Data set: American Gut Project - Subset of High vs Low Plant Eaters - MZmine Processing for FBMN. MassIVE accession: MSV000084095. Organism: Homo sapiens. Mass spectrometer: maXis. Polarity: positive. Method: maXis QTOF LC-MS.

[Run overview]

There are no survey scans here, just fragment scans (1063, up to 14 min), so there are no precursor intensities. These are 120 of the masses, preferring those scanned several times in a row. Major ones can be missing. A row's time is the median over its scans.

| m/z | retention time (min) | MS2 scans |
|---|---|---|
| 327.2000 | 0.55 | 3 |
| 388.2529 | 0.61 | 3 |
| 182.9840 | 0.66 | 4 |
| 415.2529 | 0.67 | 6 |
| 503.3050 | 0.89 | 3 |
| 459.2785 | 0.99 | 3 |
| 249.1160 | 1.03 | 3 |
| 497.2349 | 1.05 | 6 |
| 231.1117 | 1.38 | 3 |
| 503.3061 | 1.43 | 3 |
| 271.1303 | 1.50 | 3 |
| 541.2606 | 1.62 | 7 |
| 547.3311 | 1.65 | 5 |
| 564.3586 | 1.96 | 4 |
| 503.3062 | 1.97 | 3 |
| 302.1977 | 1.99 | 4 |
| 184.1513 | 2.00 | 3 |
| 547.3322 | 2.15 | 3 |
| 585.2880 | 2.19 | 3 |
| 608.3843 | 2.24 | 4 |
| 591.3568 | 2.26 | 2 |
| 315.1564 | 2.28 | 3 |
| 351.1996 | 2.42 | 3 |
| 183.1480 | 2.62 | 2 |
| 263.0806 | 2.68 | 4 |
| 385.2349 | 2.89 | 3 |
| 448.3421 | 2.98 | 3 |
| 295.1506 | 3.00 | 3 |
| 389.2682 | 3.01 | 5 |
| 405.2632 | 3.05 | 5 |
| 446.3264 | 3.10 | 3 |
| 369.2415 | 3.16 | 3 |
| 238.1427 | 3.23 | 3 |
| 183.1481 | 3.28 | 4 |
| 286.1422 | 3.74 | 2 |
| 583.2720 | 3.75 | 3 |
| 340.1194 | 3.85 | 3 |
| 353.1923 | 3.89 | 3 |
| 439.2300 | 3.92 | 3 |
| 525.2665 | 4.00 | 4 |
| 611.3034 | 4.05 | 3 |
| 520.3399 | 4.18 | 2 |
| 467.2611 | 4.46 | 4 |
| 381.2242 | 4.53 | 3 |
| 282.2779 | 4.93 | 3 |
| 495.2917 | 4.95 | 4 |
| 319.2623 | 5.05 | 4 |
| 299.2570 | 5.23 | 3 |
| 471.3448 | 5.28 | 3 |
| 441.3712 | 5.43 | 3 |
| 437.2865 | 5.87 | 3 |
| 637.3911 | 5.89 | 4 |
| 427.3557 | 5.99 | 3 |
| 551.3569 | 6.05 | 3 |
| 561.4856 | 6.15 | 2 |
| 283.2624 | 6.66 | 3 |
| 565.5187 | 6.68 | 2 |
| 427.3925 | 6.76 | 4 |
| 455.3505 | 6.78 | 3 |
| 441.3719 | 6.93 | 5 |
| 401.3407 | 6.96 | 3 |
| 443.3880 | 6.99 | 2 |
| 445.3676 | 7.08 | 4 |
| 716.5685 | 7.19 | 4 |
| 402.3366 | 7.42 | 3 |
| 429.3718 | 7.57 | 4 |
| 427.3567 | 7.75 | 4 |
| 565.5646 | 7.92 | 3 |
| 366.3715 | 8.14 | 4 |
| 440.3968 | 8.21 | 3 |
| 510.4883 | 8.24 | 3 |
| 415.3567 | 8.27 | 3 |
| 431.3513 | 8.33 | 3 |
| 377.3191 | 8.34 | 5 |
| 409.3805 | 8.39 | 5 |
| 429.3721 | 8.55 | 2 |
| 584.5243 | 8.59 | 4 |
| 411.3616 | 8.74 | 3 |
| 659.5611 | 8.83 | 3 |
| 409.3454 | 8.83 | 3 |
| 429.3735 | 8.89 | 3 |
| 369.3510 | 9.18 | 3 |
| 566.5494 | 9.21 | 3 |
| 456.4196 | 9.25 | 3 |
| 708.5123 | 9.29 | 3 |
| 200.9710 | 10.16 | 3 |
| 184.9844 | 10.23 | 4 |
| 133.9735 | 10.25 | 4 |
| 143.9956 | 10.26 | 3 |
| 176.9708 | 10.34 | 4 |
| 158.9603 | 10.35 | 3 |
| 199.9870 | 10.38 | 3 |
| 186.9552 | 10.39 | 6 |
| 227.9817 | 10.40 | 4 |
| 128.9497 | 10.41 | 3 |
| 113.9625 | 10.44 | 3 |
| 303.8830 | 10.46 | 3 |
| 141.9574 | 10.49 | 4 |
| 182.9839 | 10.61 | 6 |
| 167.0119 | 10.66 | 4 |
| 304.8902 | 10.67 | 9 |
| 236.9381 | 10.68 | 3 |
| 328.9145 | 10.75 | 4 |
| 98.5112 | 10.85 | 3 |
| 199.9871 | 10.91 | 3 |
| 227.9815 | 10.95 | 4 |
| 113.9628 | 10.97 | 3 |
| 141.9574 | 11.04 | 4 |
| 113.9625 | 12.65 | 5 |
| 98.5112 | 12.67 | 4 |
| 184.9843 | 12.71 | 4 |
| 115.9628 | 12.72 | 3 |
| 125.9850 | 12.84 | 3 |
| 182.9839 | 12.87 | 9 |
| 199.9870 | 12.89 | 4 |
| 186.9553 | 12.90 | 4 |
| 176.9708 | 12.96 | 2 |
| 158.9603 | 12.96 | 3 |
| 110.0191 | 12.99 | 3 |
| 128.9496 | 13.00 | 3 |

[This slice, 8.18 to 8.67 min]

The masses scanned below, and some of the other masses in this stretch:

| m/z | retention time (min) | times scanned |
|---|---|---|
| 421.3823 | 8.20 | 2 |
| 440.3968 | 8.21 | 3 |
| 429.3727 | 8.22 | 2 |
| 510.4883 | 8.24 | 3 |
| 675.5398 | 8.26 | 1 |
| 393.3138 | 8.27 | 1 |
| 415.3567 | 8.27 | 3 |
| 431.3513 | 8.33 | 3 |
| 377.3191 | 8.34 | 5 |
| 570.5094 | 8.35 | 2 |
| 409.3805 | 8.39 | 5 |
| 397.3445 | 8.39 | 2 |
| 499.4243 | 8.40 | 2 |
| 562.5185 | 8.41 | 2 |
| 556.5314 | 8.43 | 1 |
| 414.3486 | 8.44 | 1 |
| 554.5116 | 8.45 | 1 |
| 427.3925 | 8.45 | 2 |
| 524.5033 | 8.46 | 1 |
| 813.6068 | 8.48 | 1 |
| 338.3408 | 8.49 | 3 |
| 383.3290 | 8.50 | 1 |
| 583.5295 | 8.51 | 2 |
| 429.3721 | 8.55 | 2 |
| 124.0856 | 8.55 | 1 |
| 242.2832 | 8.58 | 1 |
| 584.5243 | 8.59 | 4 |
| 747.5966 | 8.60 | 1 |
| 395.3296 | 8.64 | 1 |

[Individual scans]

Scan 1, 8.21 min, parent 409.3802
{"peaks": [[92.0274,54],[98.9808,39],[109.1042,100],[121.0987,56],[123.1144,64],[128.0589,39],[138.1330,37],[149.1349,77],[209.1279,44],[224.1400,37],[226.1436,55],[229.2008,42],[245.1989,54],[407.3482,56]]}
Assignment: Best ion formula, uncertain: C30H49+. A better scan would help confirm this. Some main peaks are unassigned, so the spectrum may be mixed.

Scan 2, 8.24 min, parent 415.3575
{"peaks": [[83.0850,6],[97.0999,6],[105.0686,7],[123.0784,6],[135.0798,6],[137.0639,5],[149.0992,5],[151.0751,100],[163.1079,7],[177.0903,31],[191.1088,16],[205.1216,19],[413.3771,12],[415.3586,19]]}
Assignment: The ion is C28H47O2+.
Peak assignments: m/z 415.3586 C28H47O2+ (precursor); m/z 205.1216 C13H17O2+; m/z 177.0903 C11H13O2+; m/z 151.0751 C9H11O2+; m/z 135.0798 C9H11O+; m/z 123.0784 C8H11O+; m/z 105.0686 C8H9+; m/z 97.0999 C7H13+; m/z 83.0850 C6H11+
Ranked candidates for C28H46O2 [M+H]+: CC(C)=CCCC(C)CCCC(C)CCCC1(C)CCc2cc(O)c(C)c(C)c2O1 0.14; CC(C)=CCCC(C)CCCC(C)CCCC1(C)CCc2c(C)c(O)cc(C)c2O1 0.07; none of these 0.79

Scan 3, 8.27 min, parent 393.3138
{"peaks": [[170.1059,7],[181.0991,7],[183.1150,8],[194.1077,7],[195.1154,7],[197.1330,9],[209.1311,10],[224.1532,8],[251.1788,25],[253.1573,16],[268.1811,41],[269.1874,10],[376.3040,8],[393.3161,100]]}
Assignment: Tentative formulas, best first: C28H41O+, score 0.76. Under C28H41O+: assigned product ions: 253.1573 C18H21O+, 251.1788 C19H23+, 209.1311 C16H17+, 195.1154 C15H15+, 183.1150 C14H15+, 181.0991 C14H13+. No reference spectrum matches.

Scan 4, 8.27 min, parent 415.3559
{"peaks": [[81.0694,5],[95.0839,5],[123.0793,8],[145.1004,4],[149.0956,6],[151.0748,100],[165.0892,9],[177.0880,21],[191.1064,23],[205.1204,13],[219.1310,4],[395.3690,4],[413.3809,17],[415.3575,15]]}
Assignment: The ion is C28H47O2+.
Peak assignments: m/z 415.3575 C28H47O2+ (precursor); m/z 205.1204 C13H17O2+; m/z 191.1064 C12H15O2+; m/z 165.0892 C10H13O2+; m/z 151.0748 C9H11O2+; m/z 149.0956 C10H13O+; m/z 145.1004 C11H13+; m/z 123.0793 C8H11O+; m/z 95.0839 C7H11+; m/z 81.0694 C6H9+
Ranked candidates for C28H46O2 [M+H]+: CC(C)=CCCC(C)CCCC(C)CCCC1(C)CCc2cc(O)c(C)c(C)c2O1 0.14; CC(C)=CCCC(C)CCCC(C)CCCC1(C)CCc2c(C)c(O)cc(C)c2O1 0.07; none of these 0.79

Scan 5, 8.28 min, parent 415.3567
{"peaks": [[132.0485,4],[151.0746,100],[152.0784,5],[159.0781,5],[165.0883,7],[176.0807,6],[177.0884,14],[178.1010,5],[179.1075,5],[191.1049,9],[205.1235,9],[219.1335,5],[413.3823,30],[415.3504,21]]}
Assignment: Best ion formula, uncertain: C28H47O2+.
Peak assignments: m/z 415.3504 C28H47O2+ (precursor); m/z 191.1049 C12H15O2+; m/z 177.0884 C11H13O2+; m/z 159.0781 C11H11O+; m/z 151.0746 C9H11O2+
Ranked candidates for C28H46O2 [M+H]+: CC(=CCCC1(C)CCc2cc(O)c(C)c(C)c2O1)CCCC(C)CCCC(C)C 0.13; CC(C)=CCCC(C)CCCC(C)CCCC1(C)CCc2cc(O)c(C)c(C)c2O1 0.08; CC(=CCCC(C)CCCC1(C)CCc2cc(O)c(C)c(C)c2O1)CCCC(C)C 0.08; CC(=CCCC(C)CCCC1(C)CCc2c(C)c(O)cc(C)c2O1)CCCC(C)C 0.06; CC(=CCCC1(C)CCc2c(C)c(O)cc(C)c2O1)CCCC(C)CCCC(C)C 0.06; none of these 0.59

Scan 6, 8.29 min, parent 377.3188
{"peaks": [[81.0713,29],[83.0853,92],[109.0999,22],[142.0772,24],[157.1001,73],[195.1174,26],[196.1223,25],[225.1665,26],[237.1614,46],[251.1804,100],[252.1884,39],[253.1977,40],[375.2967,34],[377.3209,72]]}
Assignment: The ion is C28H41+. A better scan would help confirm this.

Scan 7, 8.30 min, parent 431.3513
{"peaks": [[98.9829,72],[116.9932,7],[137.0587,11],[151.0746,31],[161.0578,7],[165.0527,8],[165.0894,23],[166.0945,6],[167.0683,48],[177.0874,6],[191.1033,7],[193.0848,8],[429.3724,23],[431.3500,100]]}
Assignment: No confident formula. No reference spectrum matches.

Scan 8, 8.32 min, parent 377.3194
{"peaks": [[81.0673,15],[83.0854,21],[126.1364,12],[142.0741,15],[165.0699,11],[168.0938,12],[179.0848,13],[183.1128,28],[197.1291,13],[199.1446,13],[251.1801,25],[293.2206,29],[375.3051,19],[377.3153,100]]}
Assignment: The ion is C28H41+. A better scan would help confirm this.

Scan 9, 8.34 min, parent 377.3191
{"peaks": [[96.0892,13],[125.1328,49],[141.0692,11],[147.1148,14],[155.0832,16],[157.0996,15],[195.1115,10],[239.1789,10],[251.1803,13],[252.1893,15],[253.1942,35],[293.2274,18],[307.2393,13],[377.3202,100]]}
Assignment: Best ion formula, uncertain: C28H41+.
Peak assignments: m/z 377.3202 C28H41+ (precursor); m/z 307.2393 C23H31+; m/z 253.1942 C19H25+; m/z 239.1789 C18H23+; m/z 157.0996 C12H13+; m/z 155.0832 C12H11+; m/z 147.1148 C11H15+; m/z 141.0692 C11H9+; m/z 125.1328 C9H17+

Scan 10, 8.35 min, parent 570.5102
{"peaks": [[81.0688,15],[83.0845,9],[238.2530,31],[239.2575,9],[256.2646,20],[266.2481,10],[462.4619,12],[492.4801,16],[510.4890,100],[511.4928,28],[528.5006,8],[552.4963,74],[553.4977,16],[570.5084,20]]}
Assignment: Likely formula C34H67NO5 ([M+H]+, ion C34H68NO5+).

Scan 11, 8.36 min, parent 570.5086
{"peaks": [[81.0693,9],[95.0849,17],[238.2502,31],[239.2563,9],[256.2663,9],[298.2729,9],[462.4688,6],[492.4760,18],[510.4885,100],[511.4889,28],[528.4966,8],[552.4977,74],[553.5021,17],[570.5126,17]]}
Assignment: Likely formula C34H67NO5 ([M+H]+, ion C34H68NO5+).
Peak assignments: m/z 552.4977 C34H66NO4+; m/z 528.4966 C32H66NO4+; m/z 510.4885 C32H64NO3+; m/z 492.4760 C32H62NO2+; m/z 298.2729 C18H36NO2+; m/z 238.2502 C16H32N+; m/z 95.0849 C7H11+; m/z 81.0693 C6H9+

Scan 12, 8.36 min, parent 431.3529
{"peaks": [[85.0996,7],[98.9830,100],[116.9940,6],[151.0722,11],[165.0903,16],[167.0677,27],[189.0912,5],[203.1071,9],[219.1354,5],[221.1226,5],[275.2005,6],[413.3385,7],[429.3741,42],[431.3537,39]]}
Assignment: Best ion formula, uncertain: C28H47O3+. A better scan would help confirm this. Some main peaks are unassigned, so the spectrum may be mixed.

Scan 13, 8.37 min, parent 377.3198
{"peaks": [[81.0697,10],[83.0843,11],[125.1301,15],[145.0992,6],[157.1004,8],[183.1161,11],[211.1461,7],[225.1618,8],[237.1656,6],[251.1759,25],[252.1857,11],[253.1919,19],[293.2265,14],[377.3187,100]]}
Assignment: Best ion formula, uncertain: C28H41+.
Peak assignments: m/z 377.3187 C28H41+ (precursor); m/z 293.2265 C22H29+; m/z 253.1919 C19H25+; m/z 251.1759 C19H23+; m/z 225.1618 C17H21+; m/z 211.1461 C16H19+; m/z 183.1161 C14H15+; m/z 157.1004 C12H13+; m/z 145.0992 C11H13+; m/z 125.1301 C9H17+; m/z 83.0843 C6H11+; m/z 81.0697 C6H9+

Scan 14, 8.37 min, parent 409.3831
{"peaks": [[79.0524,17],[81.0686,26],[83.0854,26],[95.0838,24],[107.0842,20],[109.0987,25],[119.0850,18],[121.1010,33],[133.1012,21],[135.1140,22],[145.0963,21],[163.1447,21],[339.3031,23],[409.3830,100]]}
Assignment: Best ion formula, uncertain: C30H49+.
Peak assignments: m/z 409.3830 C30H49+ (precursor); m/z 339.3031 C25H39+; m/z 133.1012 C10H13+; m/z 121.1010 C9H13+; m/z 119.0850 C9H11+; m/z 107.0842 C8H11+; m/z 95.0838 C7H11+; m/z 83.0854 C6H11+; m/z 81.0686 C6H9+; m/z 79.0524 C6H7+

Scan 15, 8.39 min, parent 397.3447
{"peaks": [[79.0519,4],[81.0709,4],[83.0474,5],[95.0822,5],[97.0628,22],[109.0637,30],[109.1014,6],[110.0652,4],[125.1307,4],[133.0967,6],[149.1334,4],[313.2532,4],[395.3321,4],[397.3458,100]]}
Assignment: Best ion formula, uncertain: C28H45O+. Likely class: Steroids and steroid derivatives.
Peak assignments: m/z 397.3458 C28H45O+ (precursor); m/z 125.1307 C9H17+; m/z 109.1014 C8H13+; m/z 109.0637 C7H9O+; m/z 97.0628 C6H9O+; m/z 83.0474 C5H7O+
Ranked candidates for C28H44O [M+H]+: C=CC(C)CCCC(C)C1CCC2C3CCC4=CC(=O)CCC4(C)C3CCC12C 0.14; CC(C)C(C)C=CC(C)C1CCC2C3CCC4=CC(=O)CCC4(C)C3CCC12C 0.14; CC(C)=C(C)CCC(C)C1CCC2C3CCC4=CC(=O)CCC4(C)C3CCC12C 0.09; C=C(C)C(C)CCC(C)C1CCC2C3CCC4=CC(=O)CCC4(C)C3CCC12C 0.07; CCC(C=CCC1CCC2C3CCC4=CC(=O)CCC4(C)C3CCC12C)C(C)C 0.05; none of these 0.51

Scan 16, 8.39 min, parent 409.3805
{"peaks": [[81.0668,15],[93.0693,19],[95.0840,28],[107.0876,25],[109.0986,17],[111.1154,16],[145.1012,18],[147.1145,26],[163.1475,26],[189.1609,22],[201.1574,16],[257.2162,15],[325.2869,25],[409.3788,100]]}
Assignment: The ion is C30H49+.
Peak assignments: m/z 409.3788 C30H49+ (precursor); m/z 325.2869 C24H37+; m/z 189.1609 C14H21+; m/z 163.1475 C12H19+; m/z 147.1145 C11H15+; m/z 145.1012 C11H13+; m/z 111.1154 C8H15+; m/z 95.0840 C7H11+; m/z 93.0693 C7H9+
Ranked candidates for C30H50O [M+H-H2O]+: Citrostadienol, CC=C(CCC(C)C1CCC2C3=CCC4C(C)C(O)CCC4(C)C3CCC21C)C(C)C 0.41; cycloartenol, CC(C)=CCCC(C)C1CCC2(C)C3CCC4C(C)(C)C(O)CCC45CC35CCC12C 0.04; none of these 0.55

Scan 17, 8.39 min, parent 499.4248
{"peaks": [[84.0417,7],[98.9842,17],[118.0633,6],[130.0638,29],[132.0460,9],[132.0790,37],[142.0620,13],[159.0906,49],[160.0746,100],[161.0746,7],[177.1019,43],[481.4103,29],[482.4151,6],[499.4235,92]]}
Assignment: [M+H]+ of C32H54N2O2. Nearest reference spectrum N-behenoyl-5-hydroxytryptamide, CCCCCCCCCCCCCCCCCCCCCC(=O)NCCc1c[nH]c2ccc(O)cc12; the fit is partial, so an isomer is as likely. Chain isomers are possible.
Peak assignments: m/z 499.4235 C32H55N2O2+ (precursor); m/z 481.4103 C32H53N2O+; m/z 177.1019 C10H13N2O+; m/z 160.0746 C10H10NO+; m/z 159.0906 C10H11N2+; m/z 132.0790 C9H10N+; m/z 130.0638 C9H8N+; m/z 118.0633 C8H8N+

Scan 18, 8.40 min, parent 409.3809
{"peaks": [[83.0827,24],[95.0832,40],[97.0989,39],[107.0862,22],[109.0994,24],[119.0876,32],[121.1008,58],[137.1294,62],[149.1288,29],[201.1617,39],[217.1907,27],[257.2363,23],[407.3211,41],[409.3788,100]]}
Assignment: Best ion formula, uncertain: C30H49+. Some main peaks are unassigned, so the spectrum may be mixed.

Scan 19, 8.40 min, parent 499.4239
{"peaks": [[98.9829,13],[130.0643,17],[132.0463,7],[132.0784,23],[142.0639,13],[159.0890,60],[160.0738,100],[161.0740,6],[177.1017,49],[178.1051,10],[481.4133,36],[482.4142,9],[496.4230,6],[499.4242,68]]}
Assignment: Likely N-behenoyl-5-hydroxytryptamide, CCCCCCCCCCCCCCCCCCCCCC(=O)NCCc1c[nH]c2ccc(O)cc12 or a close isomer (C32H54N2O2, [M+H]+). Likely class: Indoles and derivatives.
Peak assignments: m/z 499.4242 C32H55N2O2+ (precursor); m/z 481.4133 C32H53N2O+; m/z 177.1017 C10H13N2O+; m/z 160.0738 C10H10NO+; m/z 142.0639 C10H8N+; m/z 132.0784 C9H10N+; m/z 130.0643 C9H8N+

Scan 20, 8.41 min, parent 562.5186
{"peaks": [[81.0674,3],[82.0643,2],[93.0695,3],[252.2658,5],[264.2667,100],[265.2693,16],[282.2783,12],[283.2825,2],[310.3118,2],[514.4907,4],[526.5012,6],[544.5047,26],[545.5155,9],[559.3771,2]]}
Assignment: [M+H]+ of Cer 18:1;O2/18:2, C36H67NO3 (rule-based lipid annotation).
Peak assignments: m/z 544.5047 C36H66NO2+; m/z 282.2783 C18H36NO+; m/z 264.2667 C18H34N+; m/z 252.2658 C17H34N+

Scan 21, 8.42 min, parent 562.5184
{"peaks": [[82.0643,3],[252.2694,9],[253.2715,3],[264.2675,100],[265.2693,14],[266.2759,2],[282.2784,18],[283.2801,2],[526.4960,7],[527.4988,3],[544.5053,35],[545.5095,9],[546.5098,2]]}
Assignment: Fragments are those of a ceramide. Mass fits Cer 18:1;O2/18:2, C36H67NO3, as [M+H]+.
Peak assignments: m/z 544.5053 C36H66NO2+; m/z 526.4960 C36H64NO+; m/z 282.2784 C18H36NO+; m/z 264.2675 C18H34N+

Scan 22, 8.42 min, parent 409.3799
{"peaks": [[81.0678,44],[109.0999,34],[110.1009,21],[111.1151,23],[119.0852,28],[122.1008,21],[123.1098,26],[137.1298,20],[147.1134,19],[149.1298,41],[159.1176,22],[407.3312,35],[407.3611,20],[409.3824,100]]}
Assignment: The ion is C30H49+. A better scan would help confirm this.

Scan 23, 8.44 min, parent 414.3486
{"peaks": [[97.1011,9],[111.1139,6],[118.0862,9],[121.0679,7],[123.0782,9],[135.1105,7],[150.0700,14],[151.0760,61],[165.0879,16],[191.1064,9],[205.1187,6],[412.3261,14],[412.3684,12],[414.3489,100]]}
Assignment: Small ions: 135.1105 C5H15N2O2+, 118.0862 C5H12NO2+, 97.1011 C7H13+. No confident formula. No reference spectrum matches.

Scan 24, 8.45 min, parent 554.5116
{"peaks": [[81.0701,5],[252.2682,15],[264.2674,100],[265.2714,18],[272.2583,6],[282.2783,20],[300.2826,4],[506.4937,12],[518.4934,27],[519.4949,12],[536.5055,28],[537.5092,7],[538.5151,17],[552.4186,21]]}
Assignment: Likely formula C34H67NO4 ([M+H]+, ion C34H68NO4+). Likely class: Organooxygen compounds.
Peak assignments: m/z 518.4934 C34H64NO2+; m/z 506.4937 C33H64NO2+; m/z 282.2783 C18H36NO+; m/z 272.2583 C16H34NO2+; m/z 264.2674 C18H34N+; m/z 252.2682 C17H34N+; m/z 81.0701 C6H9+

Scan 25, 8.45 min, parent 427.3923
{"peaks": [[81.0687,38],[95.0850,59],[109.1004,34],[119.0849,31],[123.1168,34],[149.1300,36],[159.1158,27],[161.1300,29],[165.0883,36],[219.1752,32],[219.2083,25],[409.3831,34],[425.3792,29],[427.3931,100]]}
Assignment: The ion is C30H51O+.
Peak assignments: m/z 427.3931 C30H51O+ (precursor); m/z 409.3831 C30H49+; m/z 219.2083 C16H27+; m/z 161.1300 C12H17+; m/z 159.1158 C12H15+; m/z 149.1300 C11H17+; m/z 123.1168 C9H15+; m/z 119.0849 C9H11+; m/z 109.1004 C8H13+; m/z 95.0850 C7H11+; m/z 81.0687 C6H9+

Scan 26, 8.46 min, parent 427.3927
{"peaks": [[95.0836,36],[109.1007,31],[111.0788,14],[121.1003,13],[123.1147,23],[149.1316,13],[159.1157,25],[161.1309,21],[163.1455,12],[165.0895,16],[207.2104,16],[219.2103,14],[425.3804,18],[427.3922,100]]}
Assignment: Likely formula C30H50O ([M+H]+, ion C30H51O+).
Peak assignments: m/z 427.3922 C30H51O+ (precursor); m/z 219.2103 C16H27+; m/z 207.2104 C15H27+; m/z 163.1455 C12H19+; m/z 161.1309 C12H17+; m/z 159.1157 C12H15+; m/z 149.1316 C11H17+; m/z 123.1147 C9H15+; m/z 121.1003 C9H13+; m/z 111.0788 C7H11O+; m/z 109.1007 C8H13+; m/z 95.0836 C7H11+
Ranked candidates for C30H50O [M+H]+: CC(C)CCCC(C)C1CCC2(C)C3CCC4C(C)(C)C(O)=CCC45CC35CCC12C 0.06; Friedelin, CC1C(=O)CCC2C1(C)CCC1C2(C)CCC2(C)C3CC(C)(C)CCC3(C)CCC12C 0.06; CC(C)CCCC(C)C1CCC2(C)C1CCC1C3(C)CCC(=O)C(C)(C)C3=CCC12C 0.05; Shionone, CC(C)=CCCC1(C)CCC2(C)C3CCC4(C)C(C)C(=O)CCC4C3(C)CCC2(C)C1 0.04; none of these 0.79

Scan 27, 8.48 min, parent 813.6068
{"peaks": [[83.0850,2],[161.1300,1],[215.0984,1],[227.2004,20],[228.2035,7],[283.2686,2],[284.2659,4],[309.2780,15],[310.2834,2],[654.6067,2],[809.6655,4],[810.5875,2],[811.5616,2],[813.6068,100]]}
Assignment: Best ion formula, uncertain: C44H86NaO11+. Another ion of the same compound would help confirm this.
Peak assignments: m/z 813.6068 C44H86NaO11+ (precursor); m/z 309.2780 C20H37O2+; m/z 227.2004 C14H27O2+; m/z 83.0850 C6H11+

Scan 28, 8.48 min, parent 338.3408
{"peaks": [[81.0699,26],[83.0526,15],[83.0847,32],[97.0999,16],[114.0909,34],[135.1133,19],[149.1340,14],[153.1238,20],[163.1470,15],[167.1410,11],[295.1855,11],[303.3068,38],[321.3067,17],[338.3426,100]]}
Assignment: Small ions: 97.0999 C7H13+, 83.0847 C6H11+, 81.0699 C6H9+. No confident formula. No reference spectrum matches.

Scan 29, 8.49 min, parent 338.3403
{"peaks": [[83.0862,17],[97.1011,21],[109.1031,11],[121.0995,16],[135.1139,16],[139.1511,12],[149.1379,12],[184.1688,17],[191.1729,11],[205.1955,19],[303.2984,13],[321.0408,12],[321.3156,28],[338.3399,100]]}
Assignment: The ion is C22H44NO+.

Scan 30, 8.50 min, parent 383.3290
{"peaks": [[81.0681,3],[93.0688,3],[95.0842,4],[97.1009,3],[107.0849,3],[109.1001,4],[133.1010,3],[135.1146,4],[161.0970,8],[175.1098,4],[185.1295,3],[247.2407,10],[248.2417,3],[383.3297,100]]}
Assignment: Tentatively CC(C)CCCC(C)C1CCC2C3=CC=C4CC(=O)CCC4(C)C3CCC21C (C27H42O, [M+H]+). Likely class: Steroids and steroid derivatives.
Peak assignments: m/z 383.3297 C27H43O+ (precursor); m/z 247.2407 C18H31+; m/z 185.1295 C14H17+; m/z 175.1098 C12H15O+; m/z 135.1146 C10H15+; m/z 133.1010 C10H13+; m/z 109.1001 C8H13+; m/z 107.0849 C8H11+; m/z 97.1009 C7H13+; m/z 95.0842 C7H11+; m/z 93.0688 C7H9+; m/z 81.0681 C6H9+
Ranked candidates for C27H42O [M+H]+: CC(C)CCCC(C)C1CCC2C3=CC=C4CC(=O)CCC4(C)C3CCC21C 0.63; 3,5-cholestadien-7-one, CC(C)CCCC(C)C1CCC2C3C(=O)C=C4C=CCCC4(C)C3CCC12C 0.10; none of these 0.27

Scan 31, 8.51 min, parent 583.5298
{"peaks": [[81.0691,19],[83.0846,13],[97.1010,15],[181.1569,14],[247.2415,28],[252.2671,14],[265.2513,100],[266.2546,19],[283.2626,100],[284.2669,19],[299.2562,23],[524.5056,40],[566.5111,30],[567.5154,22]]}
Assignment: Likely formula C36H70O5 ([M+H]+, ion C36H71O5+). Likely class: Fatty Acyls.
Peak assignments: m/z 299.2562 C18H35O3+; m/z 283.2626 C18H35O2+; m/z 265.2513 C18H33O+; m/z 247.2415 C18H31+; m/z 181.1569 C12H21O+; m/z 97.1010 C7H13+; m/z 83.0846 C6H11+; m/z 81.0691 C6H9+
Ranked candidates for C36H70O5 [M+H]+: 12-(12-hydroxyoctadecanoyloxy)octadecanoic acid, CCCCCCC(O)CCCCCCCCCCC(=O)OC(CCCCCC)CCCCCCCCCCC(=O)O 0.13; 12-(7-hydroxyoctadecanoyloxy)octadecanoic acid, CCCCCCCCCCCC(O)CCCCCC(=O)OC(CCCCCC)CCCCCCCCCCC(=O)O 0.06; none of these 0.81

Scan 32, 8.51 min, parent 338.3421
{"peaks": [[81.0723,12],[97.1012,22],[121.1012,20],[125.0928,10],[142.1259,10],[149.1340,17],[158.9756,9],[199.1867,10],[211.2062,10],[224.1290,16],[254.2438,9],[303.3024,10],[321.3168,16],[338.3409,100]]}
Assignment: Best ion formula, uncertain: C22H44NO+.

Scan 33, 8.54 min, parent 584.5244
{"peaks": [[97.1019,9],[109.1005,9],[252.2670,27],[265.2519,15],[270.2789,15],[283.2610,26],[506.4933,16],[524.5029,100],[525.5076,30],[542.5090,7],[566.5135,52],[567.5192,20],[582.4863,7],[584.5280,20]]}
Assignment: Likely formula C35H69NO5 ([M+H]+, ion C35H70NO5+).
Peak assignments: m/z 566.5135 C35H68NO4+; m/z 542.5090 C33H68NO4+; m/z 524.5029 C33H66NO3+; m/z 506.4933 C33H64NO2+; m/z 283.2610 C18H35O2+; m/z 270.2789 C17H36NO+; m/z 265.2519 C18H33O+; m/z 252.2670 C17H34N+; m/z 109.1005 C8H13+

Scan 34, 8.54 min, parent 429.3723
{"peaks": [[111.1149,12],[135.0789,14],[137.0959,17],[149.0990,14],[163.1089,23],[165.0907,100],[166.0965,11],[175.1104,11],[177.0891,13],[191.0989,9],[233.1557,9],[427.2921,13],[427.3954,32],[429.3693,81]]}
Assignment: The ion is C29H49O2+.
Peak assignments: m/z 429.3693 C29H49O2+ (precursor); m/z 177.0891 C11H13O2+; m/z 175.1104 C12H15O+; m/z 165.0907 C10H13O2+; m/z 137.0959 C9H13O+; m/z 135.0789 C9H11O+; m/z 111.1149 C8H15+

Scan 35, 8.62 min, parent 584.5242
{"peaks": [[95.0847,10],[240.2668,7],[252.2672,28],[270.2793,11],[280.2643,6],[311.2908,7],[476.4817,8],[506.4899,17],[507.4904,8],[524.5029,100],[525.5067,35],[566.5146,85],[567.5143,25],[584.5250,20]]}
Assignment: Likely formula C35H69NO5 ([M+H]+, ion C35H70NO5+).
Peak assignments: m/z 584.5250 C35H70NO5+ (precursor); m/z 566.5146 C35H68NO4+; m/z 524.5029 C33H66NO3+; m/z 506.4899 C33H64NO2+; m/z 476.4817 C32H62NO+; m/z 311.2908 C20H39O2+; m/z 270.2793 C17H36NO+; m/z 252.2672 C17H34N+; m/z 240.2668 C16H34N+; m/z 95.0847 C7H11+

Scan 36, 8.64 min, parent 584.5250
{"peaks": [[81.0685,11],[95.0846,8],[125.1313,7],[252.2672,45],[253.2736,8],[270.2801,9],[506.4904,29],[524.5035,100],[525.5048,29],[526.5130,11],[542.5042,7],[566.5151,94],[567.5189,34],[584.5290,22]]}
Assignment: Likely formula C35H69NO5 ([M+H]+, ion C35H70NO5+).
Peak assignments: m/z 526.5130 C33H68NO3+; m/z 524.5035 C33H66NO3+; m/z 506.4904 C33H64NO2+; m/z 252.2672 C17H34N+; m/z 125.1313 C9H17+; m/z 95.0846 C7H11+; m/z 81.0685 C6H9+

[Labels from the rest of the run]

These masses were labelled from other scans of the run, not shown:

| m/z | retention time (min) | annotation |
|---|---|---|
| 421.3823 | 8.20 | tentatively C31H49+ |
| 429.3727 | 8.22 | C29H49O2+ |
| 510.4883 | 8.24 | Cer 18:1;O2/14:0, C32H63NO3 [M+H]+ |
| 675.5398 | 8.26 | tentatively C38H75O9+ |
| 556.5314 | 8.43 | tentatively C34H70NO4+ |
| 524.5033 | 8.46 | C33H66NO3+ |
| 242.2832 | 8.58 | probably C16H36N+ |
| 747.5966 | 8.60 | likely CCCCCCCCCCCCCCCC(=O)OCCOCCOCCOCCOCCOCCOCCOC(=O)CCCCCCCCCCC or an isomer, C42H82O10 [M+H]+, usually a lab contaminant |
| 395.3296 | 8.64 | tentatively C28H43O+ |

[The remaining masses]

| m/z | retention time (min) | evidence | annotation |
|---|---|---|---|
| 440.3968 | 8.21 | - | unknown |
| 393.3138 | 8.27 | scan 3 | unknown |
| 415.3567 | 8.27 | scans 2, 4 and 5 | C28H47O2+ |
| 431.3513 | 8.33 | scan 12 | tentatively C28H47O3+ (the spectrum may be mixed) |
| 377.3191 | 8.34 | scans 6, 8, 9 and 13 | probably C28H41+ |
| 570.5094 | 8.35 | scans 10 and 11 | probably C34H67NO5 [M+H]+ |
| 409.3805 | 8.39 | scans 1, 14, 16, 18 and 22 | tentatively C30H49+ (the spectrum may be mixed) |
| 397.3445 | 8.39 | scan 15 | tentatively C28H45O+ |
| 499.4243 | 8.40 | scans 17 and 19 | likely N-behenoyl-5-hydroxytryptamide or an isomer, C32H54N2O2 [M+H]+ |
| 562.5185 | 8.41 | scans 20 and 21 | Cer 18:1;O2/18:2, C36H67NO3 [M+H]+ |
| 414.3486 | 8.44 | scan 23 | unknown |
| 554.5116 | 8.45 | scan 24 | probably C34H67NO4 [M+H]+ |
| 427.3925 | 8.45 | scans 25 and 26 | probably C30H50O [M+H]+ |
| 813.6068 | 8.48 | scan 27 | tentatively C44H86NaO11+ |
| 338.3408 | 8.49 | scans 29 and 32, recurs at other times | probably C22H44NO+ (perhaps background, or a peak's tail) |
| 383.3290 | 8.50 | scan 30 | tentatively CC(C)CCCC(C)C1CCC2C3=CC=C4CC(=O)CCC4(C)C3CCC21C, C27H42O [M+H]+ |
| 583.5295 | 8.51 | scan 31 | probably C36H70O5 [M+H]+ |
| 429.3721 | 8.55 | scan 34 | C29H49O2+ |
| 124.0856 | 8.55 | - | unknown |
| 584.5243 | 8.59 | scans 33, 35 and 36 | probably C35H69NO5 [M+H]+ |